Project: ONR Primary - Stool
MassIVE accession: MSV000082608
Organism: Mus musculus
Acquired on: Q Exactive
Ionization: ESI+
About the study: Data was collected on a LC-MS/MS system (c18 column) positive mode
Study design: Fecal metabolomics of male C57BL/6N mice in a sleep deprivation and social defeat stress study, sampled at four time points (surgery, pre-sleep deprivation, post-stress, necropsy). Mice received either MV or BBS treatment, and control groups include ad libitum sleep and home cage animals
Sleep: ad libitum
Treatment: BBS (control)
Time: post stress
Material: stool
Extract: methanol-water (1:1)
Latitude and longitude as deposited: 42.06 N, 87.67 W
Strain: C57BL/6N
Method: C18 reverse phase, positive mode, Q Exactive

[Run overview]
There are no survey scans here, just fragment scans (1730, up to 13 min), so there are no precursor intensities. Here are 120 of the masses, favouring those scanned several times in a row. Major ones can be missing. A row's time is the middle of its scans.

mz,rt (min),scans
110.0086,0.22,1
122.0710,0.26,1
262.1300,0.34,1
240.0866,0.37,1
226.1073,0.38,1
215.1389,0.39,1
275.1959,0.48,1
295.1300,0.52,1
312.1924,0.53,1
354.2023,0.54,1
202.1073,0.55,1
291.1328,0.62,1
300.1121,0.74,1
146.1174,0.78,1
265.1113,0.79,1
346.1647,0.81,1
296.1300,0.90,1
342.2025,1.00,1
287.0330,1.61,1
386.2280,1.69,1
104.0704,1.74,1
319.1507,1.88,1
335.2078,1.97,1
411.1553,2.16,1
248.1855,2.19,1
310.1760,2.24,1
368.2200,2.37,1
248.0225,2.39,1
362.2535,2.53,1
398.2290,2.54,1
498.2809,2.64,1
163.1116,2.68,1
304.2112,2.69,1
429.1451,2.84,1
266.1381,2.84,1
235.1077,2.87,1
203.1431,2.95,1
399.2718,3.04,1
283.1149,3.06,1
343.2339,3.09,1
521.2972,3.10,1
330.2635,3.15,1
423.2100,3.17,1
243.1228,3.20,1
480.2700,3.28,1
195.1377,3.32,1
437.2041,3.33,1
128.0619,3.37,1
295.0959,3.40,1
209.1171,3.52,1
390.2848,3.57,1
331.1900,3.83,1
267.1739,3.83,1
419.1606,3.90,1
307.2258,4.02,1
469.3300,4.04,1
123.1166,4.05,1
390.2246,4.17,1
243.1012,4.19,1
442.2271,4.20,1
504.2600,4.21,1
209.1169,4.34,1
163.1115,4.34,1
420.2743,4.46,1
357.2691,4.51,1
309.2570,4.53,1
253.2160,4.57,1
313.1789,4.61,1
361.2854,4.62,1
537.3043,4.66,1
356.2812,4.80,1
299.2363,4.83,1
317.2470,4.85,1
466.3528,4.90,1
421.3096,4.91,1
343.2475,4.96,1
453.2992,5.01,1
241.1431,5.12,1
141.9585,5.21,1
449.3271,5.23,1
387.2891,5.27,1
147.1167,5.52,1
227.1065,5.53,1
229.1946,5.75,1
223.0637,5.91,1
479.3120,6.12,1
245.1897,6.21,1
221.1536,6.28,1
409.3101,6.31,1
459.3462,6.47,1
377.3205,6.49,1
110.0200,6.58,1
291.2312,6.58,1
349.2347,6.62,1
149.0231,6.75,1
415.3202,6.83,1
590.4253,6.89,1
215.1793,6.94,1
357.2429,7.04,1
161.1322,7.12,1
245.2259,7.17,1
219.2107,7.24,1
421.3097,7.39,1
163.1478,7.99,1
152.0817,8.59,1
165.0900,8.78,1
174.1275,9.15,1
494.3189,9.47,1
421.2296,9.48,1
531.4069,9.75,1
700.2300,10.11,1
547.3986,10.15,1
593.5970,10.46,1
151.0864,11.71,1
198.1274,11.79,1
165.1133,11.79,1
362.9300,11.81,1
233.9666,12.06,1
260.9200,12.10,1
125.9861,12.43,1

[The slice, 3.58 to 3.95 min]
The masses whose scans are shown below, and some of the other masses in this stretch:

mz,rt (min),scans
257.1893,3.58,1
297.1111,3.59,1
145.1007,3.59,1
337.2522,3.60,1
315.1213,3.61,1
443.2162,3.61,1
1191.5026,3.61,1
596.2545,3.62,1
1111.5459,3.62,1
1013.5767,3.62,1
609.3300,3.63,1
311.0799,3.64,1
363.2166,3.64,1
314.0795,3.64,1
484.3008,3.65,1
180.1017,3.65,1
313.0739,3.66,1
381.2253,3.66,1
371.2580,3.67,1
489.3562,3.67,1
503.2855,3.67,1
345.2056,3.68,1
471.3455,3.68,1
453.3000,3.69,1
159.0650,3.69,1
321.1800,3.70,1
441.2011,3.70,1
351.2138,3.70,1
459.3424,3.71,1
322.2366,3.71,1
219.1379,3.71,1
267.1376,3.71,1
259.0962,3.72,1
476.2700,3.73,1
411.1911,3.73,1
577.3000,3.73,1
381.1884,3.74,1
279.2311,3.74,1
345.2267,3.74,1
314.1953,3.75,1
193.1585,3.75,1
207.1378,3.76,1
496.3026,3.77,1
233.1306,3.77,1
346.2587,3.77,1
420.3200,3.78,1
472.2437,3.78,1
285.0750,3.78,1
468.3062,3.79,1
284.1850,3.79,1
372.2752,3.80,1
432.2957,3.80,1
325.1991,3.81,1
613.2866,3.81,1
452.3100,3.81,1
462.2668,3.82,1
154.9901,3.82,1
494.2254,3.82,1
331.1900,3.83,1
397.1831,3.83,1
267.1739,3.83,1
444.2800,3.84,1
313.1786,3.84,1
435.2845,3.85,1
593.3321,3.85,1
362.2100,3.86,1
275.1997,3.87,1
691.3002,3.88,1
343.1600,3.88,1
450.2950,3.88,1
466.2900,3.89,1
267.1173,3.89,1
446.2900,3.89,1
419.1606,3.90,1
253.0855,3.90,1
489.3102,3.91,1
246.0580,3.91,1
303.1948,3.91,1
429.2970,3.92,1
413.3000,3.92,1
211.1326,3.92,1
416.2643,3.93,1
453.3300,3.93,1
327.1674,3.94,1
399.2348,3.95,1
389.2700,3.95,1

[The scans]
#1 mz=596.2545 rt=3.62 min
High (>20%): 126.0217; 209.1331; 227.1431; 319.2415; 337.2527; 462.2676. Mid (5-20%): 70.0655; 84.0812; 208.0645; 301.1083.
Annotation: Assigned ions: 462.2676 C22H40NO9+, 126.0217 C2H8NO3S+. [M+H]+ of C26H45NO10S2; a weak lead is 3-Sulfocholyltaurine, CC(CCC(=O)NCCS(=O)(=O)O)C1CCC2C3C(O)CC4CC(OS(=O)(=O)O)CCC4(C)C3CC(O)C12C or something close to it. Class: Steroids and steroid derivatives.
Possible structures for C26H45NO10S2 [M+H]+ (probability):
- 3-Sulfocholyltaurine, CC(CCC(=O)NCCS(=O)(=O)O)C1CCC2C3C(O)CC4CC(OS(=O)(=O)O)CCC4(C)C3CC(O)C12C 26%
- CC(CCC(=O)NCCS(=O)(=O)O)C1CCC2C3C(OS(=O)(=O)O)CC4CC(O)CCC4(C)C3CC(O)C12C 5%
- CC(CCC(=O)NCCS(=O)(=O)O)C1CCC2C3C(O)CC4CC(O)CCC4(C)C3CC(OS(=O)(=O)O)C12C (in silico) 4%
- CC(CCC(=O)NCCS(=O)(=O)O)C1CCC2C3C(OS(=O)(=O)O)C(O)C4CC(O)CCC4(C)C3CCC12C 3%
- none of these 62%

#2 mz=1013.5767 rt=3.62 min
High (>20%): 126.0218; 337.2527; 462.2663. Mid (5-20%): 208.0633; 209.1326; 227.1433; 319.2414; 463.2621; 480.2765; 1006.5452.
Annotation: Ion formula probably C52H89N2O13S2+. This ion alone may not settle the call.

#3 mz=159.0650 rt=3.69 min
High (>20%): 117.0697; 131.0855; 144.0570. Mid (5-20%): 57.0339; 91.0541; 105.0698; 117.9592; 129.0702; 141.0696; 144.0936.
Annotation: Ion formula probably C7H11O4+. A better scan would help confirm this.

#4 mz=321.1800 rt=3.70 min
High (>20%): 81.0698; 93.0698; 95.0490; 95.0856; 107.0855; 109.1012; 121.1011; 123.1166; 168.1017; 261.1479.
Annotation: Likely formula C17H24N2O4 ([M+H]+, ion C17H25N2O4+). A better scan would help confirm this.

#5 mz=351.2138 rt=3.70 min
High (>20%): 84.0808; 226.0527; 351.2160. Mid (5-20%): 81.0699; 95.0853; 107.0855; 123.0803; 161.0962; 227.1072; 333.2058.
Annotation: Small ions: 123.0803 C8H11O+, 107.0855 C8H11+, 95.0853 C7H11+, 84.0808 C5H10N+, 81.0699 C6H9+. Possible markers: 84.0808 (lysine or pipecolate immonium).

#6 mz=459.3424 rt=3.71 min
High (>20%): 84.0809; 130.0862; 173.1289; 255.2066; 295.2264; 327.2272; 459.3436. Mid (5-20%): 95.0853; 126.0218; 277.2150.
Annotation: Peaks explained: 255.2066 C14H27N2O2+, 84.0809 C5H10N+. Likely formula C24H46N2O6 ([M+H]+, ion C24H47N2O6+). Class: Carboxylic acids and derivatives.

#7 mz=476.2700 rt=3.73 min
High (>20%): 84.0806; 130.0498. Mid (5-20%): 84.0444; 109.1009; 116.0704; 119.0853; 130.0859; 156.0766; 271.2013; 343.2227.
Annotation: Small ions: 130.0859 C6H12NO2+, 130.0498 C5H8NO3+, 116.0704 C5H10NO2+, 84.0806 C5H10N+, 84.0444 C4H6NO+. Possible markers: 84.0806 (lysine or pipecolate immonium), 84.0444 (glutamate or glutamine fragment).

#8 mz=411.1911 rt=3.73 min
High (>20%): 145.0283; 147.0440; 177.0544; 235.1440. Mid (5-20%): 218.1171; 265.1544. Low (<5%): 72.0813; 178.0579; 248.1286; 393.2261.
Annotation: Assigned product ions: 235.1440 C13H19N2O2+, 177.0544 C10H9O3+, 147.0440 C9H7O2+, 145.0283 C9H5O2+. Likely COc1cc(C=CC(=O)NCCCCNC(=O)C=Cc2ccc(O)cc2)ccc1O (C23H26N2O5, [M+H]+). Class: Cinnamic acids and derivatives.
Possible structures for C23H26N2O5 [M+H]+ (probability):
- COc1cc(C=CC(=O)NCCCCNC(=O)C=Cc2ccc(O)cc2)ccc1O 71%
- Coumaroyl feruloylputrescine, COc1cc(C=CC(=O)N(CCCCN)C(=O)C=Cc2ccc(O)cc2)ccc1O 4%
- none of these 25%

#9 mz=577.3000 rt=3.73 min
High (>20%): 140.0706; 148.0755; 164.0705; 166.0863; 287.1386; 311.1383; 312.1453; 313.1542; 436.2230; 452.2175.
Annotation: Ion formula probably C32H41N4O6+.

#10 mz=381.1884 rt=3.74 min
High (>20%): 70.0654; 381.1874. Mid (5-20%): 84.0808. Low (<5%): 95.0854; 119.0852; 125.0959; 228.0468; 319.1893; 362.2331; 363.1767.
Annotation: Small ions: 125.0959 C8H13O+, 119.0852 C9H11+, 95.0854 C7H11+, 84.0808 C5H10N+, 70.0654 C4H8N+. Possible markers: 84.0808 (lysine or pipecolate immonium), 70.0654 (proline immonium).

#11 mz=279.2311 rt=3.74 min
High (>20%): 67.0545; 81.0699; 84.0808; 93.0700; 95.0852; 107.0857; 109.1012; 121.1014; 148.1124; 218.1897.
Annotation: Small ions: 109.1012 C8H13+, 95.0852 C7H11+, 93.0700 C7H9+, 81.0699 C6H9+, 67.0545 C5H7+.

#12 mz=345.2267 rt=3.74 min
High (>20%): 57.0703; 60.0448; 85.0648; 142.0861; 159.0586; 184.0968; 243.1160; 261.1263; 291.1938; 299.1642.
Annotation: Small ions: 142.0861 C7H12NO2+, 85.0648 C5H9O+, 60.0448 C2H6NO+, 57.0703 C4H9+.

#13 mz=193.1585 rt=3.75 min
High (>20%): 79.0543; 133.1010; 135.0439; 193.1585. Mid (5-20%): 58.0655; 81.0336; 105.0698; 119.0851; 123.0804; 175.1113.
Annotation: Peaks explained: 133.1010 C10H13+, 123.0804 C8H11O+, 119.0851 C9H11+, 105.0698 C8H9+, 81.0336 C5H5O+, 79.0543 C6H7+. Composition C13H21O+; not identified further.

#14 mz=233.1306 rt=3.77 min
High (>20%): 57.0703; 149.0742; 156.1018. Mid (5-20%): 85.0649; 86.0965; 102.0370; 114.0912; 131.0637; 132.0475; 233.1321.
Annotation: Likely formula C10H20N2O2S ([M+H]+, ion C10H21N2O2S+). A better scan would help confirm this.
Possible structures for C10H20N2O2S [M+H]+ (probability):
- CCC(C)C(=O)NCCC(=O)NCCS (in silico) 12%
- none of these 88%

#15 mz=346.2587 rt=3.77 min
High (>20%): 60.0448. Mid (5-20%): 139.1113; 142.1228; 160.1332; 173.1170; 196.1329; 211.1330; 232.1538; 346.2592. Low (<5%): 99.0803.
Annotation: Ion formula probably C18H36NO5+. A better scan would help confirm this.

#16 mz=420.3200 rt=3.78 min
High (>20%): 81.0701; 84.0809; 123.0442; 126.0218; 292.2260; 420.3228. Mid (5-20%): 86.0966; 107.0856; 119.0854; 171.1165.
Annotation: Ion formula probably C24H42N3O3+. A better scan would help confirm this.

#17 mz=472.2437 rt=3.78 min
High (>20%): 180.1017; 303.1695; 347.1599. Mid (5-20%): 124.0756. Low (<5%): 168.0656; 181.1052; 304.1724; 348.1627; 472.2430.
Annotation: Ion formula probably C25H34N3O6+. This ion alone may not settle the call.

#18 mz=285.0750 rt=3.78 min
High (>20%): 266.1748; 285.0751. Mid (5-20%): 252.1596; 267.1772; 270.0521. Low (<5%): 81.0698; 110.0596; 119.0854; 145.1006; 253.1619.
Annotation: Ion formula probably C16H13O5+. A better scan would help confirm this.

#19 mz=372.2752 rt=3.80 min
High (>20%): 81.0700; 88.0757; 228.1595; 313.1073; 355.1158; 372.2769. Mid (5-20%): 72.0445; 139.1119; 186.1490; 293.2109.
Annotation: Ion formula probably C20H38NO5+. This ion alone may not settle the call.

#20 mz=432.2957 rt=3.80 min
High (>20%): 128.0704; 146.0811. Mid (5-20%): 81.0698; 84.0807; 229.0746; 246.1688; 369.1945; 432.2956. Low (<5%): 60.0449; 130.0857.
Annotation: Ion formula probably C22H42NO7+. A better scan would help confirm this.

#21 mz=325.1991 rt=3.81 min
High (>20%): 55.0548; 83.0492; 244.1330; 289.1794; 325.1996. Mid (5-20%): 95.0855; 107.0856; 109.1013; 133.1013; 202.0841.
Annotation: Neutral losses: 2 H2O to 289.1794. Small ions: 133.1013 C10H13+, 109.1013 C8H13+, 95.0855 C7H11+, 83.0492 C5H7O+, 55.0548 C4H7+.

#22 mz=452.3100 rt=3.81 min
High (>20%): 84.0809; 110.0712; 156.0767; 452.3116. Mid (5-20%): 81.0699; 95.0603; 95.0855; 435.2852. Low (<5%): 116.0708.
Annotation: Tentative formulas, best first: C24H42N3O5+, score 0.85. The first would be C24H41N3O5 as [M+H]+. If C24H42N3O5+: peaks explained: 156.0767 C6H10N3O2+, 110.0712 C5H8N3+, 84.0809 C5H10N+.

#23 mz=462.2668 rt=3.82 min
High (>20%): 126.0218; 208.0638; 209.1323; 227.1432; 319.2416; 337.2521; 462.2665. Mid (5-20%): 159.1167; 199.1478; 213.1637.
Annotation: Ion formula probably C26H40NO4S+.

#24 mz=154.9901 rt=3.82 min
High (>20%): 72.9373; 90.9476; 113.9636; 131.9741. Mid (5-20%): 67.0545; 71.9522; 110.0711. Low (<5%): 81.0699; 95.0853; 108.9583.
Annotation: Reads as inorganic or metal-containing ion.

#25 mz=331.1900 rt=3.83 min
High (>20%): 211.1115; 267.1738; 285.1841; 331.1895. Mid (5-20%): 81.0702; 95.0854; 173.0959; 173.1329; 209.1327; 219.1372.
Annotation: Neutral losses: CH2O2 to 285.1841, CH2O2 + H2O to 267.1738. Peaks explained: 285.1841 C19H25O2+, 267.1738 C19H23O+, 219.1372 C14H19O2+, 211.1115 C15H15O+, 209.1327 C16H17+, 95.0854 C7H11+. [M+H]+ of C20H26O4; a weak lead is 15-Hydroxy-7-oxodehydroabietic acid, CC(C)(O)c1ccc2c(c1)C(=O)CC1C(C)(C(=O)O)CCCC21C or something close to it. Class: Prenol lipids.
Possible structures for C20H26O4 [M+H]+ (probability):
- 15-Hydroxy-7-oxodehydroabietic acid, CC(C)(O)c1ccc2c(c1)C(=O)CC1C(C)(C(=O)O)CCCC21C 24%
- C=C(CO)c1ccc2c(c1)C(O)CC1C(C)(C(=O)O)CCCC21C 12%
- none of these 64%

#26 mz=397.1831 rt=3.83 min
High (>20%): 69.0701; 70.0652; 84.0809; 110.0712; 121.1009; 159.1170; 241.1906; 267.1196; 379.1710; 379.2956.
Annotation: Small ions: 159.1170 C12H15+, 121.1009 C9H13+, 110.0712 C5H8N3+, 84.0809 C5H10N+, 70.0652 C4H8N+. Possible markers: 110.0712 (histidine immonium), 84.0809 (lysine or pipecolate immonium), 70.0652 (proline immonium). Tentative formulas, best first: C16H25N6O6+, score 0.18.

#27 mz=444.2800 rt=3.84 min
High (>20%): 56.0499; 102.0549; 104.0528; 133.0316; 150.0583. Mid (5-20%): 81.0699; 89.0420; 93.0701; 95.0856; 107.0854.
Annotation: Small ions: 102.0549 C4H8NO2+, 95.0856 C7H11+, 93.0701 C7H9+, 81.0699 C6H9+, 56.0499 C3H6N+.

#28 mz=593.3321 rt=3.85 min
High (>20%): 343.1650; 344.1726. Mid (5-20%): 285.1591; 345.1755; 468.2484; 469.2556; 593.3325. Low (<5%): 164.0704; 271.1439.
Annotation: Assigned product ions: 468.2484 C26H34N3O5+, 343.1650 C19H23N2O4+, 285.1591 C17H21N2O2+. Likely formula C33H44N4O6 ([M+H]+, ion C33H45N4O6+). Class: Tetrapyrroles and derivatives.
Possible structures for C33H44N4O6 [M+H]+ (probability):
- CCC1=C(C)C(Cc2[nH]c(C=C3N=C(CC4NC(=O)C(C)C4CC)C(C)=C3CCC(=O)O)c(CCC(=O)O)c2C)NC1=O (in silico) 16%
- none of these 84%

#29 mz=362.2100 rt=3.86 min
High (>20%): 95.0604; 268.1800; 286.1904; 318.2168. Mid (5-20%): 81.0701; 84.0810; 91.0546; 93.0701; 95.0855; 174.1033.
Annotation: Small ions: 95.0855 C7H11+, 95.0604 C5H7N2+, 93.0701 C7H9+, 84.0810 C5H10N+, 81.0701 C6H9+.

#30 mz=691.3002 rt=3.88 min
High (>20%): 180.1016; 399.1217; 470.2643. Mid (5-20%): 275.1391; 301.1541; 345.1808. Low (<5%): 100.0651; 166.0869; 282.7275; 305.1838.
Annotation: Tentative formulas, best first: C41H43N2O8+, score 0.23.

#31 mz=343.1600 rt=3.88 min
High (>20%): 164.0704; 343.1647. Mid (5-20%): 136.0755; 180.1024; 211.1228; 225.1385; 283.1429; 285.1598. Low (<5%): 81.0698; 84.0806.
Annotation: Small ions: 136.0755 C8H10NO+, 84.0806 C5H10N+, 81.0698 C6H9+. Possible markers: 136.0755 (tyrosine immonium).

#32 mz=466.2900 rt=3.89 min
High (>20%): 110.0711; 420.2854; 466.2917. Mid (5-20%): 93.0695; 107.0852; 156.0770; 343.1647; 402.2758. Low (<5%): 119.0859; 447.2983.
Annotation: Neutral losses: CH2O2 to 420.2854. Ion formula probably C24H40N3O6+.

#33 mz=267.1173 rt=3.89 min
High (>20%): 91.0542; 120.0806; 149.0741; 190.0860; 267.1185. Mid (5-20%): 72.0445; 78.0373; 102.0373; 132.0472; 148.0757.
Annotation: Small ions: 120.0806 C8H10N+, 91.0542 C7H7+, 72.0445 C3H6NO+. Possible markers: 120.0806 (phenylalanine immonium), 91.0542 (benzyl or tropylium).

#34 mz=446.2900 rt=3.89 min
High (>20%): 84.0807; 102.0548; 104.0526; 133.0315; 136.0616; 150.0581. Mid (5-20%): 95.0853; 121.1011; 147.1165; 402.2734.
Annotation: Small ions: 147.1165 C11H15+, 136.0616 C5H6N5+, 102.0548 C4H8NO2+, 95.0853 C7H11+, 84.0807 C5H10N+. Possible markers: 136.0616 (protonated adenine), 84.0807 (lysine or pipecolate immonium).

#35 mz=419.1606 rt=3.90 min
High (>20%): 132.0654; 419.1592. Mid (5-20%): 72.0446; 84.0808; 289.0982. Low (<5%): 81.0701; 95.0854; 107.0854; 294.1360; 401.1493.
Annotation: Neutral losses: H2O to 401.1493. Likely formula C19H28N2O5S ([M+Na]+, ion C19H28N2NaO5S+). A better scan would help confirm this.
Possible structures for C19H28N2O5S [M+Na]+ (probability):
- CC(C)(CO)C(O)C(=O)NCCC(=O)NCCSC(=O)Cc1ccccc1 (in silico) 17%
- none of these 83%

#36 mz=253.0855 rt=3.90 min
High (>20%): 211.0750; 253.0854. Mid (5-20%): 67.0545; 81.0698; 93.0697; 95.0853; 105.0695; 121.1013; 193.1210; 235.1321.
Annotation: Neutral losses: C2H2O to 211.0750. Ion formula probably C16H13O3+. A better scan would help confirm this.
Possible structures (probability):
- (9-oxo-10H-anthracen-2-yl) acetate, CC(=O)Oc1ccc2c(c1)C(=O)c1ccccc1C2 as [M+H]+ 8%
- (4-acetyloxy-3-phenylphenyl) acetate, CC(=O)Oc1ccc(OC(C)=O)c(-c2ccccc2)c1 as [M+H-H2O]+ 3%
- none of these 89%

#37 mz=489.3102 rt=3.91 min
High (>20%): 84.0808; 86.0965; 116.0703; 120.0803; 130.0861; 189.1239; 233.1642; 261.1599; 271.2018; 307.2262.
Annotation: Small ions: 130.0861 C6H12NO2+, 120.0803 C8H10N+, 116.0703 C5H10NO2+, 86.0965 C5H12N+, 84.0808 C5H10N+. Possible markers: 120.0803 (phenylalanine immonium), 86.0965 (leucine or isoleucine immonium), 84.0808 (lysine or pipecolate immonium). Tentative formulas, best first: C23H45N4O5S+, score 0.10.

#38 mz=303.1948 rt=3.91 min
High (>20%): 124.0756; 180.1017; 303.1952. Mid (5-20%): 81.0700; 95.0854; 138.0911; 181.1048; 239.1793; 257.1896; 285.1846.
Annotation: Composition C19H27O3+; not identified further. A better scan would help confirm this. Much of the strong signal is not assigned to this ion.

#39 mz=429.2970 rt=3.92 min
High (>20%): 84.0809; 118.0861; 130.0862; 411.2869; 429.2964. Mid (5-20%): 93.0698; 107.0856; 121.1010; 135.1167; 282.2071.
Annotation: Neutral losses: H2O to 411.2869. Small ions: 135.1167 C10H15+, 130.0862 C6H12NO2+, 118.0861 C5H12NO2+, 107.0856 C8H11+, 84.0809 C5H10N+. Possible markers: 84.0809 (lysine or pipecolate immonium). Tentative formulas, best first: C22H41N2O6+, score 0.10.

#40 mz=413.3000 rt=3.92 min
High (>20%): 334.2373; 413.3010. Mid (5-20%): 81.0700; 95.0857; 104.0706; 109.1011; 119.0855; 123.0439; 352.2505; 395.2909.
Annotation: Neutral losses: H2O to 395.2909. Ion formula probably C22H41N2O5+. A better scan would help confirm this.

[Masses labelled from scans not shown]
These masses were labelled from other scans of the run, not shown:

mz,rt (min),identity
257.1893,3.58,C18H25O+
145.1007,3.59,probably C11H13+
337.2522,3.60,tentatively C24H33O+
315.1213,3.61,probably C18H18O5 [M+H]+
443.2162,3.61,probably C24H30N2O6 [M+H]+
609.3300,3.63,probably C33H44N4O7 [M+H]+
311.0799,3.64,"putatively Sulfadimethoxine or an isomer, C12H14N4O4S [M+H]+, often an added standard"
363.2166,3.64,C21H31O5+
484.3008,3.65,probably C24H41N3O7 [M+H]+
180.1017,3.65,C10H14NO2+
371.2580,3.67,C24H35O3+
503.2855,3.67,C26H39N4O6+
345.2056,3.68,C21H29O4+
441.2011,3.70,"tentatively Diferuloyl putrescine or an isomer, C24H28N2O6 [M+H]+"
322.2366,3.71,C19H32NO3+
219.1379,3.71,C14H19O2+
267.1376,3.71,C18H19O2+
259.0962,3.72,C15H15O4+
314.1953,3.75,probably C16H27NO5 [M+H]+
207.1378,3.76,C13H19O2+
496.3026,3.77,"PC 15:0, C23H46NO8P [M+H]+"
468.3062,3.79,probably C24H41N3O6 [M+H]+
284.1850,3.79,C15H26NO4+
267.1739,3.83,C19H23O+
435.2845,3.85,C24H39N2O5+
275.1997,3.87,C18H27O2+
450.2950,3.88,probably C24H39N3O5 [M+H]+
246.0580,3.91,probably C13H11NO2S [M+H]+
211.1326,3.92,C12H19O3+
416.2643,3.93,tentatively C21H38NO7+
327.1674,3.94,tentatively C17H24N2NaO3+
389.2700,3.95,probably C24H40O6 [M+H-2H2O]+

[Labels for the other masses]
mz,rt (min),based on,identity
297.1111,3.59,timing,probably [M+H-H2O]+ of the molecule that gives 315.1213 (C18H18O5)
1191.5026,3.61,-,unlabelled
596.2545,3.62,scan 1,"tentatively 3-Sulfocholyltaurine or an isomer, C26H45NO10S2 [M+H]+"
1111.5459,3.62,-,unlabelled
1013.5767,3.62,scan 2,tentatively C52H89N2O13S2+
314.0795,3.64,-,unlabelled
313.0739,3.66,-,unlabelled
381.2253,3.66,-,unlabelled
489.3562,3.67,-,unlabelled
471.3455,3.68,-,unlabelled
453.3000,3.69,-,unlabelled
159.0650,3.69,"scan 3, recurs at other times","tentatively C7H11O4+ (perhaps background, or a peak's tail)"
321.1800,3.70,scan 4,probably C17H24N2O4 [M+H]+
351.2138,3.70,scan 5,unlabelled
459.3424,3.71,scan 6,probably C24H46N2O6 [M+H]+
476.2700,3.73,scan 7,unlabelled
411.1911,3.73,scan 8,"likely COc1cc(C=CC(=O)NCCCCNC(=O)C=Cc2ccc(O)cc2)ccc1O, C23H26N2O5 [M+H]+"
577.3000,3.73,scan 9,tentatively C32H41N4O6+
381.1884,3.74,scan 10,unlabelled
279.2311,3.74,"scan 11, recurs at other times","unlabelled (perhaps background, or a peak's tail)"
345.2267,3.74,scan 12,unlabelled
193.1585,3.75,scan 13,C13H21O+
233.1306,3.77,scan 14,probably C10H20N2O2S [M+H]+
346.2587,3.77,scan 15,tentatively C18H36NO5+
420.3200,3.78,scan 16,tentatively C24H42N3O3+
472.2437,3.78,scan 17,tentatively C25H34N3O6+
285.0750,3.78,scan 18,tentatively C16H13O5+
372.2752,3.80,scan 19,tentatively C20H38NO5+
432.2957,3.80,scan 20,tentatively C22H42NO7+
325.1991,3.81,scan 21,unlabelled
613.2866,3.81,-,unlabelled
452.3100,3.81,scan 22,unlabelled
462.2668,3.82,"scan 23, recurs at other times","tentatively C26H40NO4S+ (perhaps background, or a peak's tail)"
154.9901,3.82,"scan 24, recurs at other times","probably an inorganic or metal-containing ion (perhaps background, or a peak's tail)"
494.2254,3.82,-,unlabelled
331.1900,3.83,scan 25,"tentatively 15-Hydroxy-7-oxodehydroabietic acid or an isomer, C20H26O4 [M+H]+"
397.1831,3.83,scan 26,unlabelled
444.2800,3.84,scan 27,unlabelled
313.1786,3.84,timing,probably [M+H-H2O]+ of the molecule that gives 331.1900 (tentatively 15-Hydroxy-7-oxodehydroabietic acid or an isomer)
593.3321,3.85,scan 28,probably C33H44N4O6 [M+H]+
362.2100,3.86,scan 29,unlabelled
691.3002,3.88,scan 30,unlabelled
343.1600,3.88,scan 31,unlabelled
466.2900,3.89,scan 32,tentatively C24H40N3O6+
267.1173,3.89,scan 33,unlabelled
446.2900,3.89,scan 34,unlabelled
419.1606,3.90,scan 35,probably C19H28N2O5S [M+Na]+
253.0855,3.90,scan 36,tentatively C16H13O3+
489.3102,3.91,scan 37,unlabelled
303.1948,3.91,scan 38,probably C19H27O3+ (the spectrum may be mixed)
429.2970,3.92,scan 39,unlabelled
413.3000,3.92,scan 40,tentatively C22H41N2O5+
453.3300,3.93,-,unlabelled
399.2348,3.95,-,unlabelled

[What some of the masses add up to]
- At 3.61 min, 2 masses probably come from one molecule, C18H18O5: 315.1213 [M+H]+ and 297.1111 [M+H-H2O]+.
- At 3.83 min, 2 masses probably come from one molecule, tentatively 15-Hydroxy-7-oxodehydroabietic acid or an isomer (C20H26O4): 331.1900 [M+H]+ and 313.1786 [M+H-H2O]+.